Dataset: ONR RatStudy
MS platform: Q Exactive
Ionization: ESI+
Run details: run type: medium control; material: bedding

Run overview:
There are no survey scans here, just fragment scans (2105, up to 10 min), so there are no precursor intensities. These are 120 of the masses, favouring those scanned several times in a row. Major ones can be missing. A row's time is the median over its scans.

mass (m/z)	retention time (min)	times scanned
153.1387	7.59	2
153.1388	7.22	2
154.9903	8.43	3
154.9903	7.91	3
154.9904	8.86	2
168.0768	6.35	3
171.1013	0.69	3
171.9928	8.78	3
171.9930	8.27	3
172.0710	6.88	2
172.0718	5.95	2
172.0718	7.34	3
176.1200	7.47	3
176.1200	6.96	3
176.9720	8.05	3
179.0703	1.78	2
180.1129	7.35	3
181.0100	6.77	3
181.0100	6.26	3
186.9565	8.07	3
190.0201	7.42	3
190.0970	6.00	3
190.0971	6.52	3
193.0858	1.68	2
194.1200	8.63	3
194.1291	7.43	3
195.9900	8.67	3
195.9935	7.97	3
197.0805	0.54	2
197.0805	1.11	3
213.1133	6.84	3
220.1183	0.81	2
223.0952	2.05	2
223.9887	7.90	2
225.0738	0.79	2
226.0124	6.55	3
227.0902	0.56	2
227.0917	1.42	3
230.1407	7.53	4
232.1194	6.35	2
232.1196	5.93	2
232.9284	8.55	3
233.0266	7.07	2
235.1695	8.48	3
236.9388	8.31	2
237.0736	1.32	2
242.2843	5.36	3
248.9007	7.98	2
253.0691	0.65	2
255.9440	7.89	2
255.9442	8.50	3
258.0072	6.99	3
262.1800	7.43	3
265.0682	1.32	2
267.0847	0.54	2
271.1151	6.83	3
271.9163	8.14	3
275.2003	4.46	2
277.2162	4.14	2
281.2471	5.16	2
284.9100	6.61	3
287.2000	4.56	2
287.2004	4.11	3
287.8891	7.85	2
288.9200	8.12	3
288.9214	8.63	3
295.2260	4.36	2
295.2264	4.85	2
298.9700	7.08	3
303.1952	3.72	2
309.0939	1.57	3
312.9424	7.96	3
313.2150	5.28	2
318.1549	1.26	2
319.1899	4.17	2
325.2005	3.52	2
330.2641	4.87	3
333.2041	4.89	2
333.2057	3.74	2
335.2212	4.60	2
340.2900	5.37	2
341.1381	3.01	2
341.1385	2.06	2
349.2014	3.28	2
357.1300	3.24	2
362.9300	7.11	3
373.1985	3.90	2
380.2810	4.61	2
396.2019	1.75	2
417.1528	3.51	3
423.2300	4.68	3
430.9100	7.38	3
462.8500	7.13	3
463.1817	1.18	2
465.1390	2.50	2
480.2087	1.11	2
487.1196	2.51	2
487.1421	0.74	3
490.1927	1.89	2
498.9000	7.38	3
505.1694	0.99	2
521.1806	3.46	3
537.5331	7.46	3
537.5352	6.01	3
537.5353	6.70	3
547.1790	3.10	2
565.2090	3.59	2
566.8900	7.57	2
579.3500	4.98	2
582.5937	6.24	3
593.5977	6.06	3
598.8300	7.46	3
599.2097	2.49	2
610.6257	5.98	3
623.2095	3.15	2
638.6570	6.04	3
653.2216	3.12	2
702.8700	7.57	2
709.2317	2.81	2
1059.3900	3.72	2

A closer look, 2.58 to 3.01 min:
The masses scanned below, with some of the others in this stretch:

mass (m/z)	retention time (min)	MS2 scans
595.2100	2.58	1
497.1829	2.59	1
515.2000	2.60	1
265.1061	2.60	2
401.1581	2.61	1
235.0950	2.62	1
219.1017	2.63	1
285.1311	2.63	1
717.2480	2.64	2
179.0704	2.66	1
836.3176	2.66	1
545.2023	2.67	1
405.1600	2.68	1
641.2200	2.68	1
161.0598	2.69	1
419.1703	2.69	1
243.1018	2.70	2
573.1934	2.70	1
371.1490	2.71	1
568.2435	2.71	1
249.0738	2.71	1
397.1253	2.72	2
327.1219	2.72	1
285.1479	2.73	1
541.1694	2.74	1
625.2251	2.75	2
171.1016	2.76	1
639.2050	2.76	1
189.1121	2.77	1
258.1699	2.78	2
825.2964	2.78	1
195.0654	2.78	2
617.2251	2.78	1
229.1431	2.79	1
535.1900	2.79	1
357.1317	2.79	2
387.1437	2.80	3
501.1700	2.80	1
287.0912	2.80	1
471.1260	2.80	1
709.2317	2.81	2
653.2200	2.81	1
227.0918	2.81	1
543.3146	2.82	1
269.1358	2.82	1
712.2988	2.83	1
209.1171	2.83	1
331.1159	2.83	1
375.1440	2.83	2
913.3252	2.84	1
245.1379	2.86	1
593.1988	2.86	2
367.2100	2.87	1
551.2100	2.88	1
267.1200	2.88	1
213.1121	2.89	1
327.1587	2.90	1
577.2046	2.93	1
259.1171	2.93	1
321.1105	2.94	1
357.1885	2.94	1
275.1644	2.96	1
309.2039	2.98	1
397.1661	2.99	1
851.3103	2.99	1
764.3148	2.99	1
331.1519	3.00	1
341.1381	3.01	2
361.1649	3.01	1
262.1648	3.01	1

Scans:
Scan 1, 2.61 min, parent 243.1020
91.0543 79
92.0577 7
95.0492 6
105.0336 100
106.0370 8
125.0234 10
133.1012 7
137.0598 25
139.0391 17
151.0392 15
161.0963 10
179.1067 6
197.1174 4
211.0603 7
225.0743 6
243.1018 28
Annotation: Composition C15H15O3+; not identified further.
Fragment ions:
  91.0543 = C7H7+ (loss of C8H8O3)
  95.0492 = C6H7O+ (loss of C9H8O2)
  105.0336 = C7H5O+ (loss of C8H10O2)
  125.0234 = C6H5O3+ (loss of C9H10)
  137.0598 = C8H9O2+ (loss of C7H6O)
  139.0391 = C7H7O3+ (loss of C8H8)
  151.0392 = C8H7O3+ (loss of C7H8)
  161.0963 = C11H13O+ (loss of C4H2O2)
  243.1018 = C15H15O3+ precursor

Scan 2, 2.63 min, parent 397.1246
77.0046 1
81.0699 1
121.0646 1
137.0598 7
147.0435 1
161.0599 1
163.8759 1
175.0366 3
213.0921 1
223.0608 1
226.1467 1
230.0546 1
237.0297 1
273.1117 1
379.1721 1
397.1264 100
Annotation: Ion C20H22NaO7+, likely [M+Na]+ of C20H22O7; structure open. A better scan would help confirm this.
Fragment ions:
  81.0699 = C6H9+
  121.0646 = C8H9O+
  137.0598 = C8H9O2+
  147.0435 = C9H7O2+
  161.0599 = C10H9O2+
  175.0366 = C8H8NaO3+
  213.0921 = C14H13O2+ (loss of C6H9NaO5)
  223.0608 = C11H11O5+ (loss of C9H11NaO2)
  230.0546 = C11H11NaO4+•
  397.1264 = C20H22NaO7+ precursor
Structure candidates for C20H22O7 [M+Na]+, most likely first:
  0.24 Nortrachelogenin, COc1cc(CC2COC(=O)C2(O)Cc2ccc(O)c(OC)c2)ccc1O
  0.07 COc1ccc(CC2COc3c(OC)c(O)c(C)c(OC)c3C2=O)c(O)c1
  0.69 not listed

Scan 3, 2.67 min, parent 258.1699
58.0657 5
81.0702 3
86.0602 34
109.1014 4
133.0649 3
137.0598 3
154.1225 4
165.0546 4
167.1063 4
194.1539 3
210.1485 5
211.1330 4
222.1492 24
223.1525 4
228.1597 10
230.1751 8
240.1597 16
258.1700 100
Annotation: Composition C13H24NO4+; not identified further.
Fragment ions:
  58.0657 = C3H8N+
  81.0702 = C6H9+ (loss of C7H15NO4)
  86.0602 = C4H8NO+ (loss of C9H16O3)
  109.1014 = C8H13+ (loss of C5H11NO4)
  133.0649 = C9H9O+
  137.0598 = C8H9O2+
  154.1225 = C9H16NO+ (loss of C4H8O3)
  167.1063 = C10H15O2+ (loss of C3H9NO2)
  194.1539 = C12H20NO+ (loss of CH2O2 + H2O)
  210.1485 = C12H20NO2+ (loss of CH4O2)
  211.1330 = C12H19O3+ (loss of CH5NO)
  222.1492 = C13H20NO2+ (loss of 2 H2O)
  228.1597 = C12H22NO3+ (loss of CH2O)
  230.1751 = C12H24NO3+ (loss of CO)
  240.1597 = C13H22NO3+ (loss of H2O)
  258.1700 = C13H24NO4+ precursor

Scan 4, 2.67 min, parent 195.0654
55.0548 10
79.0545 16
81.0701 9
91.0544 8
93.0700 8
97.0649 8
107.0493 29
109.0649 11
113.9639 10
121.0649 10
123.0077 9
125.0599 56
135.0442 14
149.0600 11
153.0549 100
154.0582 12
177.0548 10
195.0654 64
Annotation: Ion C10H11O4+, likely [M+H]+ of C10H10O4; structure open.
Fragment ions:
  55.0548 = C4H7+ (loss of C6H4O4)
  79.0545 = C6H7+ (loss of C4H4O4)
  81.0701 = C6H9+ (loss of C4H2O4)
  91.0544 = C7H7+ (loss of C3H4O4)
  93.0700 = C7H9+ (loss of C3H2O4)
  97.0649 = C6H9O+ (loss of C4H2O3)
  107.0493 = C7H7O+ (loss of C3H4O3)
  109.0649 = C7H9O+ (loss of C3H2O3)
  121.0649 = C8H9O+ (loss of C2H2O3)
  125.0599 = C7H9O2+ (loss of C3H2O2)
  135.0442 = C8H7O2+ (loss of C2H4O2)
  149.0600 = C9H9O2+ (loss of CH2O2)
  153.0549 = C8H9O3+ (loss of C2H2O)
  177.0548 = C10H9O3+ (loss of H2O)
  195.0654 = C10H11O4+ precursor

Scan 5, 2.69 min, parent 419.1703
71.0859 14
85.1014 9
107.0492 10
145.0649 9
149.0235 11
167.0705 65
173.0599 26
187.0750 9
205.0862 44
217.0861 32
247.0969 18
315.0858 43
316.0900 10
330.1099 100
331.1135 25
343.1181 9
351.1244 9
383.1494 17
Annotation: Likely syringaresinol, COc1cc(C2OCC3C(c4cc(OC)c(O)c(OC)c4)OCC23)cc(OC)c1O or a close isomer (C22H26O8, [M+H]+).
Fragment ions:
  71.0859 = C5H11+
  85.1014 = C6H13+
  107.0492 = C7H7O+
  145.0649 = C10H9O+
  149.0235 = C8H5O3+
  167.0705 = C9H11O3+
  173.0599 = C11H9O2+
  187.0750 = C12H11O2+
  205.0862 = C12H13O3+
  217.0861 = C13H13O3+
  247.0969 = C14H15O4+ (loss of C8H12O4)
  315.0858 = C17H15O6+ (loss of C5H12O2)
  330.1099 = C18H18O6+•
  343.1181 = C19H19O6+ (loss of C3H8O2)
  351.1244 = C21H19O5+
  383.1494 = C22H23O6+ (loss of 2 H2O)
Structure candidates for C22H26O8 [M+H]+, most likely first:
  0.33 syringaresinol, COc1cc(C2OCC3C(c4cc(OC)c(O)c(OC)c4)OCC23)cc(OC)c1O
  0.67 not listed

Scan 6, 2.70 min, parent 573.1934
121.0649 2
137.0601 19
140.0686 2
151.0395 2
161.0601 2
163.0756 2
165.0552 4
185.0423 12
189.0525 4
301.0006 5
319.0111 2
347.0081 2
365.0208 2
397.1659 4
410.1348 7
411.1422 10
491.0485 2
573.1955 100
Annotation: [M+Na]+ of C27H34O12; a weak lead is Eucommin A, COc1cc(C2OCC3C(c4cc(OC)c(OC5OC(CO)C(O)C(O)C5O)c(OC)c4)OCC23)ccc1O or something close to it. Likely class: Lignan glycosides.
Fragment ions:
  121.0649 = C8H9O+
  137.0601 = C8H9O2+
  151.0395 = C8H7O3+
  161.0601 = C10H9O2+
  163.0756 = C10H11O2+
  165.0552 = C9H9O3+
  185.0423 = C6H10NaO5+
  189.0525 = C9H10NaO3+
  397.1659 = C23H25O6+ (loss of C4H9NaO6)
  410.1348 = C21H23NaO7+•
  411.1422 = C21H24NaO7+ (loss of C6H10O5)
  573.1955 = C27H34NaO12+ precursor
Structure candidates for C27H34O12 [M+Na]+, most likely first:
  0.16 Eucommin A, COc1cc(C2OCC3C(c4cc(OC)c(OC5OC(CO)C(O)C(O)C5O)c(OC)c4)OCC23)ccc1O
  0.10 Isoeucommin A, COc1cc(C2OCC3C(c4cc(OC)c(O)c(OC)c4)OCC23)ccc1OC1OC(CO)C(O)C(O)C1O
  0.74 not listed

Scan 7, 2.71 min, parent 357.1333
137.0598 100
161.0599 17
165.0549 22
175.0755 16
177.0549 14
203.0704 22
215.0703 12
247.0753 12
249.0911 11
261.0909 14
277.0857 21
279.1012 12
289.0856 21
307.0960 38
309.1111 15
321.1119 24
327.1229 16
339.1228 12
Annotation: Composition C20H21O6+; not identified further.
Fragment ions:
  137.0598 = C8H9O2+
  161.0599 = C10H9O2+ (loss of C10H12O4)
  165.0549 = C9H9O3+ (loss of C11H12O3)
  175.0755 = C11H11O2+ (loss of C9H10O4)
  177.0549 = C10H9O3+ (loss of C10H12O3)
  203.0704 = C12H11O3+ (loss of C8H10O3)
  215.0703 = C13H11O3+ (loss of C7H10O3)
  247.0753 = C17H11O2+
  249.0911 = C17H13O2+ (loss of C3H8O4)
  261.0909 = C18H13O2+
  277.0857 = C18H13O3+
  279.1012 = C18H15O3+ (loss of C2H6O3)
  289.0856 = C19H13O3+
  307.0960 = C19H15O4+
  309.1111 = C19H17O4+ (loss of CH4O2)
  321.1119 = C20H17O4+ (loss of 2 H2O)
  327.1229 = C19H19O5+ (loss of CH2O)
  339.1228 = C20H19O5+ (loss of H2O)

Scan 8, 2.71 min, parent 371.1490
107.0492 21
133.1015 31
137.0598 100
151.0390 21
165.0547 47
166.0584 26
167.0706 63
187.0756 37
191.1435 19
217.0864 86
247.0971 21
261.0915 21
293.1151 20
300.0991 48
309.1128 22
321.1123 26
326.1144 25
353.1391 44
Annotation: Composition C21H23O6+; not identified further.
Fragment ions:
  107.0492 = C7H7O+
  133.1015 = C10H13+
  137.0598 = C8H9O2+
  151.0390 = C8H7O3+
  165.0547 = C9H9O3+
  167.0706 = C9H11O3+
  187.0756 = C12H11O2+ (loss of C9H12O4)
  191.1435 = C13H19O+ (loss of C8H4O5)
  217.0864 = C13H13O3+ (loss of C8H10O3)
  247.0971 = C14H15O4+ (loss of C7H8O2)
  261.0915 = C18H13O2+
  300.0991 = C17H16O5+•
  309.1128 = C19H17O4+ (loss of C2H6O2)
  321.1123 = C20H17O4+
  326.1144 = C19H18O5+•
  353.1391 = C21H21O5+ (loss of H2O)

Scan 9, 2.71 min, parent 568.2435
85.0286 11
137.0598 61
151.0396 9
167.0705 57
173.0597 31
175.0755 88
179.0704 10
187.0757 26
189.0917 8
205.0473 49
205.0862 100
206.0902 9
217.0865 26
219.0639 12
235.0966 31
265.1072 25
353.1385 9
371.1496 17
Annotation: [M+NH4]+ of C27H34O12; a weak lead is Isoeucommin A, COc1cc(C2OCC3C(c4cc(OC)c(O)c(OC)c4)OCC23)ccc1OC1OC(CO)C(O)C(O)C1O or something close to it. Likely class: Lignan glycosides.
Fragment ions:
  85.0286 = C4H5O2+
  137.0598 = C8H9O2+
  151.0396 = C8H7O3+
  167.0705 = C9H11O3+
  173.0597 = C11H9O2+
  175.0755 = C11H11O2+
  179.0704 = C10H11O3+
  187.0757 = C12H11O2+
  189.0917 = C12H13O2+
  205.0862 = C12H13O3+
  217.0865 = C13H13O3+
  235.0966 = C13H15O4+
  265.1072 = C14H17O5+
  371.1496 = C21H23O6+ (loss of C6H15NO6)
Structure candidates for C27H34O12 [M+NH4]+, most likely first:
  0.26 Isoeucommin A, COc1cc(C2OCC3C(c4cc(OC)c(O)c(OC)c4)OCC23)ccc1OC1OC(CO)C(O)C(O)C1O
  0.11 Eucommin A, COc1cc(C2OCC3C(c4cc(OC)c(OC5OC(CO)C(O)C(O)C5O)c(OC)c4)OCC23)ccc1O
  0.63 not listed

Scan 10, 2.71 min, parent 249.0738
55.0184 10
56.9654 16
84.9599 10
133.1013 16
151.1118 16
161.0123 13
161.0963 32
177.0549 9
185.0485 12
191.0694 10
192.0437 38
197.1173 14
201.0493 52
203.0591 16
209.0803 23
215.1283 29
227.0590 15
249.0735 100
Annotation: Small ions: 55.0184 C3H3O+.

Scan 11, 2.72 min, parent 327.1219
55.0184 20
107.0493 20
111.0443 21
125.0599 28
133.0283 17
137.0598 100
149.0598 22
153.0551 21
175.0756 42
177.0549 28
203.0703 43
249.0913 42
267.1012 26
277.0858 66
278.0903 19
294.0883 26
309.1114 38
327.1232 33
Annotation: Ion C19H19O5+, likely [M+H]+ of C19H18O5; structure open.
Fragment ions:
  55.0184 = C3H3O+
  107.0493 = C7H7O+
  111.0443 = C6H7O2+
  125.0599 = C7H9O2+
  133.0283 = C8H5O2+ (loss of C11H14O3)
  137.0598 = C8H9O2+ (loss of C11H10O3)
  149.0598 = C9H9O2+ (loss of C10H10O3)
  153.0551 = C8H9O3+ (loss of C11H10O2)
  175.0756 = C11H11O2+ (loss of C8H8O3)
  177.0549 = C10H9O3+ (loss of C9H10O2)
  203.0703 = C12H11O3+ (loss of C7H8O2)
  249.0913 = C17H13O2+ (loss of C2H6O3)
  267.1012 = C17H15O3+ (loss of C2H4O2)
  277.0858 = C18H13O3+
  294.0883 = C18H14O4+•
  309.1114 = C19H17O4+ (loss of H2O)
  327.1232 = C19H19O5+ precursor
Structure candidates for C19H18O5 [M+H]+, most likely first:
  0.29 COc1cc(C2Cc3cc(C=CC=O)cc(OC)c3O2)ccc1O
  0.06 1,5-Bis(4-hydroxy-3-methoxyphenyl)-1,4-pentadien-3-one, COc1cc(C=CC(=O)C=Cc2ccc(O)c(OC)c2)ccc1O
  0.03 1,5-bis(2-hydroxy-3-methoxyphenyl)penta-1,4-dien-3-one, COc1cccc(C=CC(=O)C=Cc2cccc(OC)c2O)c1O
  0.62 not listed

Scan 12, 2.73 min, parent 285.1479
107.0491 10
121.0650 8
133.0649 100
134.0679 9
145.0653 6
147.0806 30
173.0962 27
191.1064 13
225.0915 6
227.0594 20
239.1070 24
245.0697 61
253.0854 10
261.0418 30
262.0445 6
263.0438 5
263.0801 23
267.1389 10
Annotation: Ion C18H21O3+, likely [M+H]+ of C18H20O3; structure open.
Fragment ions:
  107.0491 = C7H7O+ (loss of C11H14O2)
  121.0650 = C8H9O+ (loss of C10H12O2)
  133.0649 = C9H9O+ (loss of C9H12O2)
  145.0653 = C10H9O+ (loss of C8H12O2)
  147.0806 = C10H11O+ (loss of C8H10O2)
  173.0962 = C12H13O+ (loss of C6H8O2)
  191.1064 = C12H15O2+ (loss of C6H6O)
  225.0915 = C15H13O2+ (loss of C3H8O)
  239.1070 = C16H15O2+ (loss of C2H6O)
  267.1389 = C18H19O2+ (loss of H2O)
Structure candidates for C18H20O3 [M+H]+, most likely first:
  0.16 CC1c2cc(CCCO)ccc2OC1c1ccc(O)cc1
  0.10 CC(O)Cc1ccc2c(c1)C(C)C(c1ccc(O)cc1)O2
  0.74 not listed

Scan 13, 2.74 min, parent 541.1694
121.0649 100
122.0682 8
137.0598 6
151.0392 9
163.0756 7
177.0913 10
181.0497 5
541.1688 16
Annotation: Formula candidates: C23H29N2O13+ 0.09.

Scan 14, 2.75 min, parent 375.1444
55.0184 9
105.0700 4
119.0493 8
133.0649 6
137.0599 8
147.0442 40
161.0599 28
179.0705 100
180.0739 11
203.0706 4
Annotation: Ion C20H23O7+, likely [M+H]+ of C20H22O7; structure open.
Fragment ions:
  55.0184 = C3H3O+
  105.0700 = C8H9+
  119.0493 = C8H7O+
  133.0649 = C9H9O+
  137.0599 = C8H9O2+
  147.0442 = C9H7O2+
  161.0599 = C10H9O2+
  179.0705 = C10H11O3+ (loss of C10H12O4)
  203.0706 = C12H11O3+ (loss of C8H12O4)
Structure candidates for C20H22O7 [M+H]+, most likely first:
  0.21 Erythro-Guaiacylglycerol-beta-coniferyl aldehyde ether, COc1cc(C(O)C(CO)Oc2ccc(C=CC=O)cc2OC)ccc1O
  0.12 COc1cc(C(O)C(O)COc2ccc(C=CC=O)cc2OC)ccc1O
  0.67 not listed

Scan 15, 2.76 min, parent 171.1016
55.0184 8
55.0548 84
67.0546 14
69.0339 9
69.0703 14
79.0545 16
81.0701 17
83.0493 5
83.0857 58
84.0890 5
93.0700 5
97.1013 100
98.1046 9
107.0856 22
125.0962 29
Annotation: Composition C9H15O3+; not identified further.
Fragment ions:
  55.0184 = C3H3O+ (loss of C6H12O2)
  55.0548 = C4H7+ (loss of C5H8O3)
  67.0546 = C5H7+ (loss of C4H8O3)
  69.0339 = C4H5O+ (loss of C5H10O2)
  69.0703 = C5H9+ (loss of C4H6O3)
  79.0545 = C6H7+ (loss of C3H8O3)
  81.0701 = C6H9+ (loss of C3H6O3)
  83.0493 = C5H7O+ (loss of C4H8O2)
  83.0857 = C6H11+ (loss of C3H4O3)
  93.0700 = C7H9+ (loss of C2H6O3)
  97.1013 = C7H13+ (loss of C2H2O3)
  107.0856 = C8H11+ (loss of CH2O2 + H2O)
  125.0962 = C8H13O+ (loss of CH2O2)

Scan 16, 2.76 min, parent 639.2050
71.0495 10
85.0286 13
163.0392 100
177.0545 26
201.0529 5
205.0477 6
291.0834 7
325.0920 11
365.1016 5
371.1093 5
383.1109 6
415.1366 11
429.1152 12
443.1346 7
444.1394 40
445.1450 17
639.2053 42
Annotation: Ion C31H36NaO13+, likely [M+Na]+ of C31H36O13; structure open.
Fragment ions:
  71.0495 = C4H7O+
  85.0286 = C4H5O2+
  163.0392 = C9H7O3+
  177.0545 = C10H9O3+
  201.0529 = C10H10NaO3+
  205.0477 = C9H10NaO4+
  291.0834 = C13H16NaO6+
  325.0920 = C15H17O8+
  371.1093 = C18H20NaO7+
  429.1152 = C20H22NaO9+
  443.1346 = C23H23O9+ (loss of C8H13NaO4)
  639.2053 = C31H36NaO13+ precursor

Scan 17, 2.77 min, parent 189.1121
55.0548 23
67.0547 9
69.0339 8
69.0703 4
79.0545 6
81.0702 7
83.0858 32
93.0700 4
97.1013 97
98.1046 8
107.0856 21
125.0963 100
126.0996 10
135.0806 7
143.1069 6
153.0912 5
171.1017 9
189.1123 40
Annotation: Azelaic acid, C9H16O4, [M+H]+, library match (level 2). SMILES O=C(O)CCCCCCCC(=O)O Lipid shorthand: FA 9:1;O2. Belongs to Lipids and lipid-like molecules > Fatty Acyls.
Fragment ions:
  55.0548 = C4H7+ (loss of C5H10O4)
  67.0547 = C5H7+ (loss of C4H10O4)
  69.0339 = C4H5O+ (loss of C5H12O3)
  69.0703 = C5H9+ (loss of C4H8O4)
  79.0545 = C6H7+
  81.0702 = C6H9+ (loss of C3H8O4)
  83.0858 = C6H11+ (loss of C3H6O4)
  93.0700 = C7H9+
  97.1013 = C7H13+ (loss of C2H4O4)
  107.0856 = C8H11+
  125.0963 = C8H13O+ (loss of CH2O2 + H2O)
  135.0806 = C9H11O+ (loss of 3 H2O)
  143.1069 = C8H15O2+ (loss of CH2O2)
  153.0912 = C9H13O2+ (loss of 2 H2O)
  171.1017 = C9H15O3+ (loss of H2O)
  189.1123 = C9H17O4+ precursor

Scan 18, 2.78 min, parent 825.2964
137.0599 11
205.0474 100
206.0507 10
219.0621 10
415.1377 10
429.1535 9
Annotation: Ion formula probably C40H50NaO17+.
Fragment ions:
  137.0599 = C8H9O2+
  205.0474 = C9H10NaO4+
  219.0621 = C10H12NaO4+

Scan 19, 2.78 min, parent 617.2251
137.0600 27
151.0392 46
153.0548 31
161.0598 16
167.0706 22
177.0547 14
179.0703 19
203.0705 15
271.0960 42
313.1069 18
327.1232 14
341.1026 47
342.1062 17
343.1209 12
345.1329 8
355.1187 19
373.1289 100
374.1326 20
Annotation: Comes out with scan 16, and together they fit one molecule, C31H36O13, as [M+Na]+ there and [M+H]+ here. That would make the ion C31H37O13+.
Fragment ions:
  137.0600 = C8H9O2+
  151.0392 = C8H7O3+
  153.0548 = C8H9O3+
  161.0598 = C10H9O2+
  167.0706 = C9H11O3+
  177.0547 = C10H9O3+
  179.0703 = C10H11O3+
  203.0705 = C12H11O3+
  271.0960 = C16H15O4+
  313.1069 = C18H17O5+
  327.1232 = C19H19O5+
  341.1026 = C19H17O6+
  345.1329 = C19H21O6+
  355.1187 = C20H19O6+
  373.1289 = C20H21O7+

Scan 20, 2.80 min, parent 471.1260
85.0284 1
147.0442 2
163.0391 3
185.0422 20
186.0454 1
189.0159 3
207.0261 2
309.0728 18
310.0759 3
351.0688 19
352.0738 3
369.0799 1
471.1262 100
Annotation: [M+Na]+ of C22H24O10; a weak lead is Sakuranin, COc1cc2c(c(OC3OC(CO)C(O)C(O)C3O)c1)C(=O)CC(c1ccc(O)cc1)O2 or something close to it.
Fragment ions:
  85.0284 = C4H5O2+
  147.0442 = C9H7O2+
  163.0391 = C9H7O3+
  185.0422 = C6H10NaO5+
  189.0159 = C8H6NaO4+
  207.0261 = C8H8NaO5+
  309.0728 = C16H14NaO5+ (loss of C6H10O5)
  351.0688 = C14H16NaO9+ (loss of C8H8O)
  471.1262 = C22H24NaO10+ precursor

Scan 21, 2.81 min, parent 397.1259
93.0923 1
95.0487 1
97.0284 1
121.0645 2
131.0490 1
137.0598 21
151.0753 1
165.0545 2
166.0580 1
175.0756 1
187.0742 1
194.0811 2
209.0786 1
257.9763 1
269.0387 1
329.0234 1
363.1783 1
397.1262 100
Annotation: Ion C20H22NaO7+, likely [M+Na]+ of C20H22O7; structure open.
Fragment ions:
  95.0487 = C6H7O+
  97.0284 = C5H5O2+
  121.0645 = C8H9O+
  131.0490 = C9H7O+
  137.0598 = C8H9O2+
  151.0753 = C9H11O2+
  165.0545 = C9H9O3+
  175.0756 = C11H11O2+
  187.0742 = C10H12NaO2+
  209.0786 = C9H14NaO4+ (loss of C11H8O3)
  397.1262 = C20H22NaO7+ precursor
Structure candidates for C20H22O7 [M+Na]+, most likely first:
  0.29 Nortrachelogenin, COc1cc(CC2COC(=O)C2(O)Cc2ccc(O)c(OC)c2)ccc1O
  0.08 COc1ccc(CC2COc3c(OC)c(O)c(C)c(OC)c3C2=O)c(O)c1
  0.63 not listed

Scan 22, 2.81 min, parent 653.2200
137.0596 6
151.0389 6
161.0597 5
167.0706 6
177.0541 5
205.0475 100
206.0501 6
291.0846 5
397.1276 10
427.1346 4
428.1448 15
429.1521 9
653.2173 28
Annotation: Ion C32H38NaO13+, likely [M+Na]+ of C32H38O13; structure open.
Fragment ions:
  137.0596 = C8H9O2+
  151.0389 = C8H7O3+
  161.0597 = C10H9O2+
  167.0706 = C9H11O3+
  177.0541 = C10H9O3+
  205.0475 = C9H10NaO4+
  291.0846 = C13H16NaO6+
  427.1346 = C21H24NaO8+
  429.1521 = C21H26NaO8+
  653.2173 = C32H38NaO13+ precursor

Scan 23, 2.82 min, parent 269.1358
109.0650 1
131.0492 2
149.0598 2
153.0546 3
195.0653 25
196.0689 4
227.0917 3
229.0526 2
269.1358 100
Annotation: Ion formula probably C12H22NaO5+. A better scan would help confirm this.

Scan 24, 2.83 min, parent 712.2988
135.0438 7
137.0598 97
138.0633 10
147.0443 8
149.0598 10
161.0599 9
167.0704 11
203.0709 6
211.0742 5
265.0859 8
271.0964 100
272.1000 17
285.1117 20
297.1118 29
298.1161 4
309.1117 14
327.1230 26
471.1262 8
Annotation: Ion C37H46NO13+, likely [M+NH4]+ of C37H42O13; structure open.
Fragment ions:
  135.0438 = C8H7O2+
  137.0598 = C8H9O2+
  147.0443 = C9H7O2+
  149.0598 = C9H9O2+
  161.0599 = C10H9O2+
  167.0704 = C9H11O3+
  203.0709 = C12H11O3+
  265.0859 = C17H13O3+
  271.0964 = C16H15O4+
  285.1117 = C17H17O4+
  297.1118 = C18H17O4+
  309.1117 = C19H17O4+
  327.1230 = C19H19O5+
  471.1262 = C24H23O10+

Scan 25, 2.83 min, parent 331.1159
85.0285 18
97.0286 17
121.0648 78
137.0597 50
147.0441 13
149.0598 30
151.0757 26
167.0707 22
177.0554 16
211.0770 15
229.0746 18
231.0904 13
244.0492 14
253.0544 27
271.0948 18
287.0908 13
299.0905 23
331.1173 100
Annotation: Losses from the precursor: CH4O to 299.0905, C2H4O2 to 271.0948. Small ions: 85.0285 C4H5O2+.

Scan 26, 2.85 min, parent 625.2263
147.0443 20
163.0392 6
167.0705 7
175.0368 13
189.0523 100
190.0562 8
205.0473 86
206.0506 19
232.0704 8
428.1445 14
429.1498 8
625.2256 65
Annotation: Ion C31H38NaO12+, likely [M+Na]+ of C31H38O12; structure open. A better scan would help confirm this.
Fragment ions:
  147.0443 = C9H7O2+
  163.0392 = C9H7O3+
  167.0705 = C9H11O3+
  175.0368 = C8H8NaO3+
  189.0523 = C9H10NaO3+
  205.0473 = C9H10NaO4+
  429.1498 = C21H26NaO8+ (loss of C10H12O4)
  625.2256 = C31H38NaO12+ precursor

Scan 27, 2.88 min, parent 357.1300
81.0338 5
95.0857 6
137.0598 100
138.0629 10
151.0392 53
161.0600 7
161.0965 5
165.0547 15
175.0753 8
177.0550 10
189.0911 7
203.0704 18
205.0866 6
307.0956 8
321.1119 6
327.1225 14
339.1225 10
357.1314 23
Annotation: Formula candidates: C13H26O9P+ 0.75; C18H22NaO6+ 0.12. Top candidate: [M+H]+ of C13H25O9P. Under C13H26O9P+: peaks explained: 339.1225 C13H24O8P+, 327.1225 C12H24O8P+, 321.1119 C13H22O7P+, 307.0956 C12H20O7P+, 205.0866 C12H13O3+, 203.0704 C12H11O3+, 189.0911 C12H13O2+, 177.0550 C10H9O3+, 175.0753 C11H11O2+, 165.0547 C9H9O3+, 161.0965 C11H13O+, 161.0600 C10H9O2+, 151.0392 C8H7O3+, 137.0598 C8H9O2+, 95.0857 C7H11+, 81.0338 C5H5O+.

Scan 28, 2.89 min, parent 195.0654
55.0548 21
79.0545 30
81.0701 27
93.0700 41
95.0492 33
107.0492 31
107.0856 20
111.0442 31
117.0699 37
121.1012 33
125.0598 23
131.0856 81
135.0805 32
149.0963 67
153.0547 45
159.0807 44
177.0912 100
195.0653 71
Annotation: Ion C10H11O4+, likely [M+H]+ of C10H10O4; structure open. A better scan would help confirm this.
Fragment ions:
  55.0548 = C4H7+ (loss of C6H4O4)
  79.0545 = C6H7+ (loss of C4H4O4)
  81.0701 = C6H9+ (loss of C4H2O4)
  93.0700 = C7H9+ (loss of C3H2O4)
  95.0492 = C6H7O+ (loss of C4H4O3)
  107.0492 = C7H7O+ (loss of C3H4O3)
  107.0856 = C8H11+ (loss of C2O4)
  111.0442 = C6H7O2+ (loss of C4H4O2)
  117.0699 = C9H9+ (loss of CH2O4)
  125.0598 = C7H9O2+ (loss of C3H2O2)
  153.0547 = C8H9O3+ (loss of C2H2O)
  195.0653 = C10H11O4+ precursor

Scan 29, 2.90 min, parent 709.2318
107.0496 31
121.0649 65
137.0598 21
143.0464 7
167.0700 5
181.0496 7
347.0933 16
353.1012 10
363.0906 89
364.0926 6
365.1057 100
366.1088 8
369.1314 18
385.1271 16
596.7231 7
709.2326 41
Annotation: Formula C31H42O17, ion [M+Na]+. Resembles Excelside b (CC=C1C(OC2OC(COC3OC(CO)C(O)C(O)C3O)C(O)C(O)C2O)OC=C(C(=O)OC)C1CC(=O)OCCc1ccc(O)cc1) but not peak for peak; possibly an isomer.
Fragment ions:
  121.0649 = C8H9O+
  143.0464 = C8H8NaO+
  365.1057 = C12H22NaO11+
  385.1271 = C19H22NaO7+
  709.2326 = C31H42NaO17+ precursor

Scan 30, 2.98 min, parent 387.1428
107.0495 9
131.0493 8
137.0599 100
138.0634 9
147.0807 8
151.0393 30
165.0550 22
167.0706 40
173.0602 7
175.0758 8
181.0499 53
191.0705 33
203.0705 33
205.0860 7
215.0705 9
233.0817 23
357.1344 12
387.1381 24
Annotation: Composition C21H23O7+; not identified further.
Fragment ions:
  107.0495 = C7H7O+
  131.0493 = C9H7O+
  137.0599 = C8H9O2+
  147.0807 = C10H11O+
  151.0393 = C8H7O3+
  165.0550 = C9H9O3+
  167.0706 = C9H11O3+
  173.0602 = C11H9O2+
  175.0758 = C11H11O2+
  181.0499 = C9H9O4+
  191.0705 = C11H11O3+ (loss of C10H12O4)
  203.0705 = C12H11O3+ (loss of C9H12O4)
  205.0860 = C12H13O3+ (loss of C9H10O4)
  215.0705 = C13H11O3+ (loss of C8H12O4)
  233.0817 = C13H13O4+ (loss of C8H10O3)
  357.1344 = C20H21O6+ (loss of CH2O)

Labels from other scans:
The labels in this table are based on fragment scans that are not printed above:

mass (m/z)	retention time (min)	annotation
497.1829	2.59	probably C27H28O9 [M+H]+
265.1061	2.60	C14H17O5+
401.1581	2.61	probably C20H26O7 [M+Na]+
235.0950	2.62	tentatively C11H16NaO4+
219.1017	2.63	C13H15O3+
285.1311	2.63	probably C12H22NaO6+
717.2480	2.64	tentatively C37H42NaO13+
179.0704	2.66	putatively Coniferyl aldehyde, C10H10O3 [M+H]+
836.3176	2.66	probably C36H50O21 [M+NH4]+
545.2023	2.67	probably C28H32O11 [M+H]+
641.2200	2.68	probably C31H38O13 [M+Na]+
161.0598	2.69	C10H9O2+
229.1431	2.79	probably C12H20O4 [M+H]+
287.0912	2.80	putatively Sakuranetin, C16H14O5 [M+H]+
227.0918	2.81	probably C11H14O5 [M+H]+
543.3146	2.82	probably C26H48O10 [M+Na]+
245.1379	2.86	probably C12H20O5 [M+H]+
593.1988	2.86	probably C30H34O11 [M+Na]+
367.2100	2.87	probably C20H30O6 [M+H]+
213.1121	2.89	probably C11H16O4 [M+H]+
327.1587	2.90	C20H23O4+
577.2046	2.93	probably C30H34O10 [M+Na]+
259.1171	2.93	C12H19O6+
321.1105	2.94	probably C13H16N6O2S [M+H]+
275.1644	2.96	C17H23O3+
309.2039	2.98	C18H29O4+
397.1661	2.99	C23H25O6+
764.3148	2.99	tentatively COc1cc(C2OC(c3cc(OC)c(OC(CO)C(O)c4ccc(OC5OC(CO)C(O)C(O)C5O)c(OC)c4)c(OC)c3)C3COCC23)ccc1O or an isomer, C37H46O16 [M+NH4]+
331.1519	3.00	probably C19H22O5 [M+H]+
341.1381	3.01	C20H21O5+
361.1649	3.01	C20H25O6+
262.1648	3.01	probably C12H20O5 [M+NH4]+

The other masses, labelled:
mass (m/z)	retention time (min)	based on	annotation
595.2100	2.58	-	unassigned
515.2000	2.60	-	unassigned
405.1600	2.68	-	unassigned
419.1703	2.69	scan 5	likely syringaresinol or an isomer, C22H26O8 [M+H]+
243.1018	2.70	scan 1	C15H15O3+
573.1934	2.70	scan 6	tentatively Eucommin A or an isomer, C27H34O12 [M+Na]+
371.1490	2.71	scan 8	C21H23O6+
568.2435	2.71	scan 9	tentatively Isoeucommin A or an isomer, C27H34O12 [M+NH4]+
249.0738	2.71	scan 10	unassigned
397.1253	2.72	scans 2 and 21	probably C20H22O7 [M+Na]+
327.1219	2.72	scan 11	probably C19H18O5 [M+H]+
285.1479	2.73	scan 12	probably C18H20O3 [M+H]+
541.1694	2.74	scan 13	unassigned
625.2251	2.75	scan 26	probably C31H38O12 [M+Na]+
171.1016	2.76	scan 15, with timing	probably [M+H-H2O]+ of the molecule that gives 189.1121 (putatively Azelaic acid)
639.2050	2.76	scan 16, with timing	probably [M+Na]+ of the molecule that gives 617.2251 (C31H36O13)
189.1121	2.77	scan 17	putatively Azelaic acid, C9H16O4 [M+H]+
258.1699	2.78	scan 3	C13H24NO4+
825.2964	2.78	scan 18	tentatively C40H50NaO17+
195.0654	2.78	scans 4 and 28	probably C10H10O4 [M+H]+
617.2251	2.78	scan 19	probably C31H36O13 [M+H]+
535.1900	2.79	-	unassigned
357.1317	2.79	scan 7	C20H21O6+
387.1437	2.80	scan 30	C21H23O7+
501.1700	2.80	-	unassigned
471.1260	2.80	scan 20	tentatively Sakuranin or an isomer, C22H24O10 [M+Na]+
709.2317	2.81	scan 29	tentatively Excelside b or an isomer, C31H42O17 [M+Na]+
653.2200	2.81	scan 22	probably C32H38O13 [M+Na]+
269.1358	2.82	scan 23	tentatively C12H22NaO5+
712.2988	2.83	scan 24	probably C37H42O13 [M+NH4]+
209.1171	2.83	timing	probably [M+H-2H2O]+ of the molecule that gives 245.1379 (C12H20O5)
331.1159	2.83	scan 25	unassigned
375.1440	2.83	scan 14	probably C20H22O7 [M+H]+
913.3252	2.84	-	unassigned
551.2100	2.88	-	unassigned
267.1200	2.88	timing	probably [M+Na]+ of the molecule that gives 245.1379 (C12H20O5)
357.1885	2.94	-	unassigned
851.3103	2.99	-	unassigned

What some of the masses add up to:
- At 2.77 min, 2 masses probably come from one molecule, putatively Azelaic acid (C9H16O4): 189.1121 [M+H]+ and 171.1016 [M+H-H2O]+.
- At 2.78 min, 2 masses probably come from one molecule, C31H36O13: 617.2251 [M+H]+ and 639.2050 [M+Na]+.
- At 2.86 min, 3 masses probably come from one molecule, C12H20O5: 245.1379 [M+H]+, 267.1200 [M+Na]+ and 209.1171 [M+H-2H2O]+.